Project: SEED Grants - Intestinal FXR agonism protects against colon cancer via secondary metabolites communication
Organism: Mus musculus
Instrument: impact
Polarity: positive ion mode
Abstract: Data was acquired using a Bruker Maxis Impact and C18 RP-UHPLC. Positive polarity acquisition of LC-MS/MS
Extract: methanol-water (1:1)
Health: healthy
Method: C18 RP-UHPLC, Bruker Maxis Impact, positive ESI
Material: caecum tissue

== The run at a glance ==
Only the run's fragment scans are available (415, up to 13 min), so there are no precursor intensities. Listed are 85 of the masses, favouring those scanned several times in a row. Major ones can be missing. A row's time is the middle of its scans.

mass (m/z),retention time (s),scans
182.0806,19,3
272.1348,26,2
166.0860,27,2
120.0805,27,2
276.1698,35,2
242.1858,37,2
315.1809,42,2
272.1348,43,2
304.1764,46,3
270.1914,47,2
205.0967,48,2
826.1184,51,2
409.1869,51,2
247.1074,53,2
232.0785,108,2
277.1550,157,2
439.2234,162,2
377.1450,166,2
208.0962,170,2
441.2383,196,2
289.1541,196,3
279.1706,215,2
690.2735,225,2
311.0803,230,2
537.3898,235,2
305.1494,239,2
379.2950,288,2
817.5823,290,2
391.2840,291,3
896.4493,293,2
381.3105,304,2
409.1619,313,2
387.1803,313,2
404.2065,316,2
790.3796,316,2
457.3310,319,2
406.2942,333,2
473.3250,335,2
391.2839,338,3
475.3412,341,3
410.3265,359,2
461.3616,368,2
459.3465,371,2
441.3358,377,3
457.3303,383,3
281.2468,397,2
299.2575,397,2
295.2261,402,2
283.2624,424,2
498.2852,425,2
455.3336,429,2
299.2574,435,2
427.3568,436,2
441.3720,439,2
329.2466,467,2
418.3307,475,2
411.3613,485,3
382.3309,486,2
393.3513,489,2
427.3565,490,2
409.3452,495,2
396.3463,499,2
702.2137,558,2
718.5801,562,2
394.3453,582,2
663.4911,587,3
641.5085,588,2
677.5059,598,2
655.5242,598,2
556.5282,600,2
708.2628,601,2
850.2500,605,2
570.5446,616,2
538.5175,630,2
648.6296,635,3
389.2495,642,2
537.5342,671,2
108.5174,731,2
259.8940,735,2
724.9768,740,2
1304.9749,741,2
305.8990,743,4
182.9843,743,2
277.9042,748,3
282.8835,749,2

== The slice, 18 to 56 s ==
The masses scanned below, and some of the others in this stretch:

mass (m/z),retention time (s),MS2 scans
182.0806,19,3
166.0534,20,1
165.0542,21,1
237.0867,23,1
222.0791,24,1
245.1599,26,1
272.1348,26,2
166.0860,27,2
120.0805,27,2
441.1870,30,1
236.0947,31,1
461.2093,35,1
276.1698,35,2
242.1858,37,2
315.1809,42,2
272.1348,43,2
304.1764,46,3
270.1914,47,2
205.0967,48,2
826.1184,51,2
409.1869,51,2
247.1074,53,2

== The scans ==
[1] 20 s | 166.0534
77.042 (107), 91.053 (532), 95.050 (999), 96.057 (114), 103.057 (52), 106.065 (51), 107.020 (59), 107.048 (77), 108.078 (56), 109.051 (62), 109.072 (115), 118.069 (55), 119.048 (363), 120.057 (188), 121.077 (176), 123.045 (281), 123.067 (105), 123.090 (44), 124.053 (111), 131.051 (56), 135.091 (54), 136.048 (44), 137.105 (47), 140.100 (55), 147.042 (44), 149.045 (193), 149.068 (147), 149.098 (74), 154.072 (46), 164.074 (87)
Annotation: By mass alone: 106.065 C7H8N+.

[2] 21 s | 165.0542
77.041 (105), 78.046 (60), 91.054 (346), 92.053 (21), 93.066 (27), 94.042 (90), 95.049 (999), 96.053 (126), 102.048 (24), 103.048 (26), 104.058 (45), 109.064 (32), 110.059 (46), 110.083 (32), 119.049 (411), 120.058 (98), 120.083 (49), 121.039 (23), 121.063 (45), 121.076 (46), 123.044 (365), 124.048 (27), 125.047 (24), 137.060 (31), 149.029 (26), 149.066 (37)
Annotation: The ion is C9H9O3+.
Peaks: 123.044 C7H7O2+; 119.049 C8H7O+; 95.049 C6H7O+; 91.054 C7H7+

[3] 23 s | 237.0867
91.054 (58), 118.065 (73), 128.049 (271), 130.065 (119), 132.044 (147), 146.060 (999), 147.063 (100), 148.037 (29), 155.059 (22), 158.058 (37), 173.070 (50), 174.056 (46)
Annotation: Likely formula C11H12N2O4 ([M+H]+, ion C11H13N2O4+).
Peaks: 173.070 C10H9N2O+; 146.060 C9H8NO+; 132.044 C8H6NO+; 130.065 C9H8N+; 128.049 C9H6N+; 118.065 C8H8N+; 91.054 C7H7+
Ranked candidates for C11H12N2O4 [M+H]+: 3-(3-hydroxy-2-oxo-2,3-dihydro-1H-indol-3-yl)-alanine, NC(CC1(O)C(=O)Nc2ccccc21)C(=O)O: 0.31; O=C(O)C1CC2c3ccccc3N(O)C2(O)N1: 0.11; 2-amino-3-(3,4-dihydroxyindol-3-yl)propanoic acid, NC(CC1(O)C=Nc2cccc(O)c21)C(=O)O: 0.04; none of these: 0.54

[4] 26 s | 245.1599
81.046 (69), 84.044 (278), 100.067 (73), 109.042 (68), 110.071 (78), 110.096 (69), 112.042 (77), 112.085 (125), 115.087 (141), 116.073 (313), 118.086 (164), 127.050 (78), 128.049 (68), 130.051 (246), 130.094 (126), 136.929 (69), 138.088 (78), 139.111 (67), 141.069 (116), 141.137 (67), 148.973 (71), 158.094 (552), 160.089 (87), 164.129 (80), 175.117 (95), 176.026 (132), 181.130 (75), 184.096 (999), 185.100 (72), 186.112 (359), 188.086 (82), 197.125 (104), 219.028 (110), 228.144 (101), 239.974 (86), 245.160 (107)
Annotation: Likely formula C10H20N4O3 ([M+H]+, ion C10H21N4O3+). Class: Carboxylic acids and derivatives. This scan alone may not settle the call.
Peaks: 245.160 C10H21N4O3+ (precursor); 186.112 C9H16NO3+; 184.096 C9H14NO3+; 181.130 C5H17N4O3+; 128.049 C9H6N+; 127.050 C5H7N2O2+; 118.086 C5H12NO2+; 115.087 C5H11N2O+; 110.096 C7H12N+; 110.071 C5H8N3+; 84.044 C4H6NO+

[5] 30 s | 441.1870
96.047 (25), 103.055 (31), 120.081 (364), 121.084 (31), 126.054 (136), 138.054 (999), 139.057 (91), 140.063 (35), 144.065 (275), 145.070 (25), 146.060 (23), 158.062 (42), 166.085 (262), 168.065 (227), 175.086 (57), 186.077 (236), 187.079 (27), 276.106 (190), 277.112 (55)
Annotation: Likely formula C20H28N2O9 ([M+H]+, ion C20H29N2O9+).
Peaks: 276.106 C11H18NO7+; 175.086 C10H11N2O+; 168.065 C8H10NO3+; 166.085 C9H12NO2+; 144.065 C6H10NO3+; 138.054 C7H8NO2+; 126.054 C6H8NO2+; 120.081 C8H10N+

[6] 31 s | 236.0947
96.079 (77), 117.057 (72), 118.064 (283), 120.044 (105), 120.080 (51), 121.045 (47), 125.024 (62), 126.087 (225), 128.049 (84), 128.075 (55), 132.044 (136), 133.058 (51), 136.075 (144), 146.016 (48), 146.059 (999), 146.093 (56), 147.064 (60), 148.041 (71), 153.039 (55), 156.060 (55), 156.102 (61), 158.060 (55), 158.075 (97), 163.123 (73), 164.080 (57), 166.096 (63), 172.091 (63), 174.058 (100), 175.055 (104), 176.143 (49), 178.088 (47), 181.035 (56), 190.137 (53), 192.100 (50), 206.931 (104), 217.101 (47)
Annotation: By mass alone: 128.049 C9H6N+.

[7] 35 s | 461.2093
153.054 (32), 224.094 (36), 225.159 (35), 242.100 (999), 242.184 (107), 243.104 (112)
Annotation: The ion is C18H34N2NaO10+.
Peaks: 242.100 C9H17NNaO5+

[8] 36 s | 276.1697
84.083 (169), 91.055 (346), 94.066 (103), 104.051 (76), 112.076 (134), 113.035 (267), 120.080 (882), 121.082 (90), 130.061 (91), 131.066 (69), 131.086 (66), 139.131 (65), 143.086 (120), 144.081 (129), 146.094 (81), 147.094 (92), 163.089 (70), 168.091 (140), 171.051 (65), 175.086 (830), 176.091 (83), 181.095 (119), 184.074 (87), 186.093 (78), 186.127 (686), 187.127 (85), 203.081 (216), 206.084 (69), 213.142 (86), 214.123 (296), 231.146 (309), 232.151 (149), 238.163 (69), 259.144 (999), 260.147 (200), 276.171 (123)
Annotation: The ion is C15H22N3O2+. Class: Carboxylic acids and derivatives.
Peaks: 276.171 C15H22N3O2+ (precursor); 259.144 C15H19N2O2+; 203.081 C11H11N2O2+; 186.127 C13H16N+; 175.086 C10H11N2O+; 144.081 C10H10N+; 143.086 C11H11+; 130.061 C4H8N3O2+; 120.080 C8H10N+; 113.035 C4H5N2O2+; 112.076 C6H10NO+; 91.055 C7H7+
Ranked candidates for C15H21N3O2 [M+H]+: 3-(4-aminobutyl)-6-benzylpiperazine-2,5-dione, NCCCCC1NC(=O)C(Cc2ccccc2)NC1=O: 0.17; CC(C)(N)CC1NC(=O)C(Cc2ccccc2)NC1=O (in silico): 0.03; none of these: 0.80

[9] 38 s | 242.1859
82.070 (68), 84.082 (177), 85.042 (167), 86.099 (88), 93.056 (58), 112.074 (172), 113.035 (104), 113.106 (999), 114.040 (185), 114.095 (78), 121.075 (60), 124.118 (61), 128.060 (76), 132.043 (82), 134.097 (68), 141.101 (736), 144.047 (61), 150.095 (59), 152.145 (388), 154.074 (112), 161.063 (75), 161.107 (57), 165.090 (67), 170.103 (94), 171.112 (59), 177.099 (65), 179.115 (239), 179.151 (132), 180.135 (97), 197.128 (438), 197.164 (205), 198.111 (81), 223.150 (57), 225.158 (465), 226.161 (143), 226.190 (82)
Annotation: Likely formula C12H23N3O2 ([M+H]+, ion C12H24N3O2+).
Peaks: 197.164 C11H21N2O+; 197.128 C10H17N2O2+; 171.112 C8H15N2O2+; 161.107 C10H13N2+; 154.074 C7H10N2O2+•; 141.101 C7H13N2O+; 132.043 C8H6NO+; 121.075 C7H9N2+; 113.106 C6H13N2+; 113.035 C4H5N2O2+

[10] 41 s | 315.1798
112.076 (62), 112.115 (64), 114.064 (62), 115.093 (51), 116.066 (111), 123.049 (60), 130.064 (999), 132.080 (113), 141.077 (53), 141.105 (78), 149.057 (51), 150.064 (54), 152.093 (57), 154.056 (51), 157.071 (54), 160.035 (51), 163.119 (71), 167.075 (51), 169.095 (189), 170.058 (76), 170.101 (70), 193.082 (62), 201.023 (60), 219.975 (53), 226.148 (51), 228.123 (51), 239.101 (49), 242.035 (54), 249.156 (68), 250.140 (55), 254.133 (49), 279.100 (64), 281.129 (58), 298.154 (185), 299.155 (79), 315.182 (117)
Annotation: Ion formula probably C17H23N4O2+. This scan alone may not settle the call. Much of the strong signal is not assigned to this ion.

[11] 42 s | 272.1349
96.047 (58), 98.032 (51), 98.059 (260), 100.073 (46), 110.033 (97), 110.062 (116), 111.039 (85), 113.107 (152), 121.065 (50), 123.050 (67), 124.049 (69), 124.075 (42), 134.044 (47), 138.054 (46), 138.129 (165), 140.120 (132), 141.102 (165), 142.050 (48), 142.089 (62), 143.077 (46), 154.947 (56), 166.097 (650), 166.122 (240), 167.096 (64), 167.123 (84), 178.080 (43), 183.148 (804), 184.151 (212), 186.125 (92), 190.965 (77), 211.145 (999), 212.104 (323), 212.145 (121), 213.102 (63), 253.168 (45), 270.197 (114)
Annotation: By mass alone: 166.097 C8H12N3O+, 141.102 C7H13N2O+, 113.107 C6H13N2+.

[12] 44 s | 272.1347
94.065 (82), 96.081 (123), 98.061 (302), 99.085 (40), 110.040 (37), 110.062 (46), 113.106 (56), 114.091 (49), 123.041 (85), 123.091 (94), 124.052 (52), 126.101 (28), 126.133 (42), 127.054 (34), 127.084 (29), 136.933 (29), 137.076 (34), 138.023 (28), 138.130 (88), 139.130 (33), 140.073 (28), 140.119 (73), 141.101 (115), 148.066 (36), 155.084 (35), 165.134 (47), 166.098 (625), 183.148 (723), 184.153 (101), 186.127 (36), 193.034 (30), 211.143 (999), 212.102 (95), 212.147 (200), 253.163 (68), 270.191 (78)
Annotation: By mass alone: 123.091 C7H11N2+, 94.065 C6H8N+.

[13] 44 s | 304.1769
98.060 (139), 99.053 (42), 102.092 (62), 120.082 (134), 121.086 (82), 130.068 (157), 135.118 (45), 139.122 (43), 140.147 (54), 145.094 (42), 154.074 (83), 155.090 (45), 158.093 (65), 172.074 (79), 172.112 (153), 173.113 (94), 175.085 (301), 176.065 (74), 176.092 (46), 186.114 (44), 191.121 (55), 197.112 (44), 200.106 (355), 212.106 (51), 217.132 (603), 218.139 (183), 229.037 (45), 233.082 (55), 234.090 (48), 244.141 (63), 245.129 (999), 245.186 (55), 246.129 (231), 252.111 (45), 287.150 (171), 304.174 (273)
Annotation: [M+H]+ of C15H21N5O2; probably N=C(N)NCCCC1NC(=O)C(Cc2ccccc2)NC1=O or a near isomer. Class: Carboxylic acids and derivatives.
Peaks: 304.174 C15H22N5O2+ (precursor); 287.150 C15H19N4O2+; 245.129 C14H17N2O2+; 218.139 C11H16N5+; 217.132 C13H17N2O+; 200.106 C13H14NO+; 176.092 C8H10N5+; 172.112 C12H14N+; 172.074 C11H10NO+; 158.093 C6H12N3O2+; 139.122 C8H15N2+; 102.092 C5H12NO+; 98.060 C5H8NO+

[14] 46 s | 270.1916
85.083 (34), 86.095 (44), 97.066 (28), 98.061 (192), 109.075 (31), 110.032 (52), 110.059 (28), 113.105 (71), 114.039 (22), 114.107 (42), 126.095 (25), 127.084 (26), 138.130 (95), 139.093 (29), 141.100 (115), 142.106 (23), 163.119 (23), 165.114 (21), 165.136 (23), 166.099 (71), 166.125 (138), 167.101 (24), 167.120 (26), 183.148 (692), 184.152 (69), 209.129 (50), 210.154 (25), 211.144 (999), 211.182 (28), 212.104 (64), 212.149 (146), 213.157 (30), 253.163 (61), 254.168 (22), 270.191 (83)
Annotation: Likely formula C12H23N5O2 ([M+H]+, ion C12H24N5O2+). This scan alone may not settle the call.
Peaks: 270.191 C12H24N5O2+ (precursor); 211.144 C11H19N2O2+; 209.129 C11H17N2O2+; 183.148 C10H19N2O+; 98.061 C5H8NO+
Ranked candidates for C12H23N5O2 [M+H]+: cyclo(L-Leu-Arg), CC(C)CC1NC(=O)C(CCCNC(=N)N)NC1=O: 0.25; CCC(C)C1NC(=O)C(CCCNC(=N)N)NC1=O (in silico): 0.03; none of these: 0.72

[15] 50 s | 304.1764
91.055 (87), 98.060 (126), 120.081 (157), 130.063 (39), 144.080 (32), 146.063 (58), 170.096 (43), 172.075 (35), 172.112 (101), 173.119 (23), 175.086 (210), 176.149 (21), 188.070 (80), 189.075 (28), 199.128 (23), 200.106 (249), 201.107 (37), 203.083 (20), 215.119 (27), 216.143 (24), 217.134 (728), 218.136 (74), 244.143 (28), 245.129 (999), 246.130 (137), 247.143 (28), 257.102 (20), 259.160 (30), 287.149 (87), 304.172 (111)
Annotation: The ion is C15H22N5O2+.

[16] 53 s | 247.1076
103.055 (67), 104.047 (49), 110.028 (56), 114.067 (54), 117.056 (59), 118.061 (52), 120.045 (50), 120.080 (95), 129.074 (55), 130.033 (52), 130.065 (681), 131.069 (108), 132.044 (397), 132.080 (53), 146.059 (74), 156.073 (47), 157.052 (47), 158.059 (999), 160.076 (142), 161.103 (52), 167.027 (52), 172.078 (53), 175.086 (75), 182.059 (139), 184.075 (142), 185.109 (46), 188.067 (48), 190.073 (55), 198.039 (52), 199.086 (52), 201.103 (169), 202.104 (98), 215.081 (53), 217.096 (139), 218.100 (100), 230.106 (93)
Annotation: Likely formula C13H14N2O3 ([M+H]+, ion C13H15N2O3+).
Peaks: 217.096 C12H13N2O2+; 215.081 C12H11N2O2+; 199.086 C12H11N2O+; 184.075 C12H10NO+; 182.059 C12H8NO+; 175.086 C10H11N2O+; 160.076 C10H10NO+; 158.059 C10H8NO+; 146.059 C9H8NO+; 132.080 C9H10N+; 132.044 C8H6NO+; 130.065 C9H8N+; 120.080 C8H10N+

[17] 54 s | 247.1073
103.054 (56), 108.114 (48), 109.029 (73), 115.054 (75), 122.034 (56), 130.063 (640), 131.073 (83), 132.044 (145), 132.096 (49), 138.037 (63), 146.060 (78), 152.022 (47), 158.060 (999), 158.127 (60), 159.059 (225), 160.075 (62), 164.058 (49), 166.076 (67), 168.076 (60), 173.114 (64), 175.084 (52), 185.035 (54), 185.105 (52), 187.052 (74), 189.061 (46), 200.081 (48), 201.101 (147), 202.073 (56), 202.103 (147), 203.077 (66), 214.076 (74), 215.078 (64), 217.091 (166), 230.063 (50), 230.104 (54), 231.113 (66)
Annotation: Likely formula C13H14N2O3 ([M+H]+, ion C13H15N2O3+).
Peaks: 201.101 C12H13N2O+; 160.075 C10H10NO+; 158.060 C10H8NO+; 146.060 C9H8NO+; 132.044 C8H6NO+; 115.054 C9H7+; 109.029 C6H5O2+; 103.054 C8H7+
Ranked candidates for C13H14N2O3 [M+H]+: 2-[(1-methylindole-6-carbonyl)amino]propanoic acid, CC(NC(=O)c1ccc2ccn(C)c2c1)C(=O)O: 0.15; none of these: 0.85

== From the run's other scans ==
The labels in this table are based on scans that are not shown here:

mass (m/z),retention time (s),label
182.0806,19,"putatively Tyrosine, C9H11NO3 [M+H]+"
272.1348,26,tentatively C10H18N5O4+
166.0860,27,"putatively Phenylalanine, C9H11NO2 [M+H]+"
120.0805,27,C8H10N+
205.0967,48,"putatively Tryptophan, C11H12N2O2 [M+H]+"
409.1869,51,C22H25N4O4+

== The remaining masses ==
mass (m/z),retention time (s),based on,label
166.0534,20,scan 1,unknown
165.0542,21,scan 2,C9H9O3+
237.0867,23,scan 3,probably C11H12N2O4 [M+H]+
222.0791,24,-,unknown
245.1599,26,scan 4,probably C10H20N4O3 [M+H]+
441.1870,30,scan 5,probably C20H28N2O9 [M+H]+
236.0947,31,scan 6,unknown
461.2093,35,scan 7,C18H34N2NaO10+
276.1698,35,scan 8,C15H22N3O2+
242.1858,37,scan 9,probably C12H23N3O2 [M+H]+
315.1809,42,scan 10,tentatively C17H23N4O2+ (the spectrum may be mixed)
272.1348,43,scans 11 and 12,unknown
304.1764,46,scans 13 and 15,"likely N=C(N)NCCCC1NC(=O)C(Cc2ccccc2)NC1=O or an isomer, C15H21N5O2 [M+H]+"
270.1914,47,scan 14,probably C12H23N5O2 [M+H]+
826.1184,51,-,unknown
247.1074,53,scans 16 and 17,probably C13H14N2O3 [M+H]+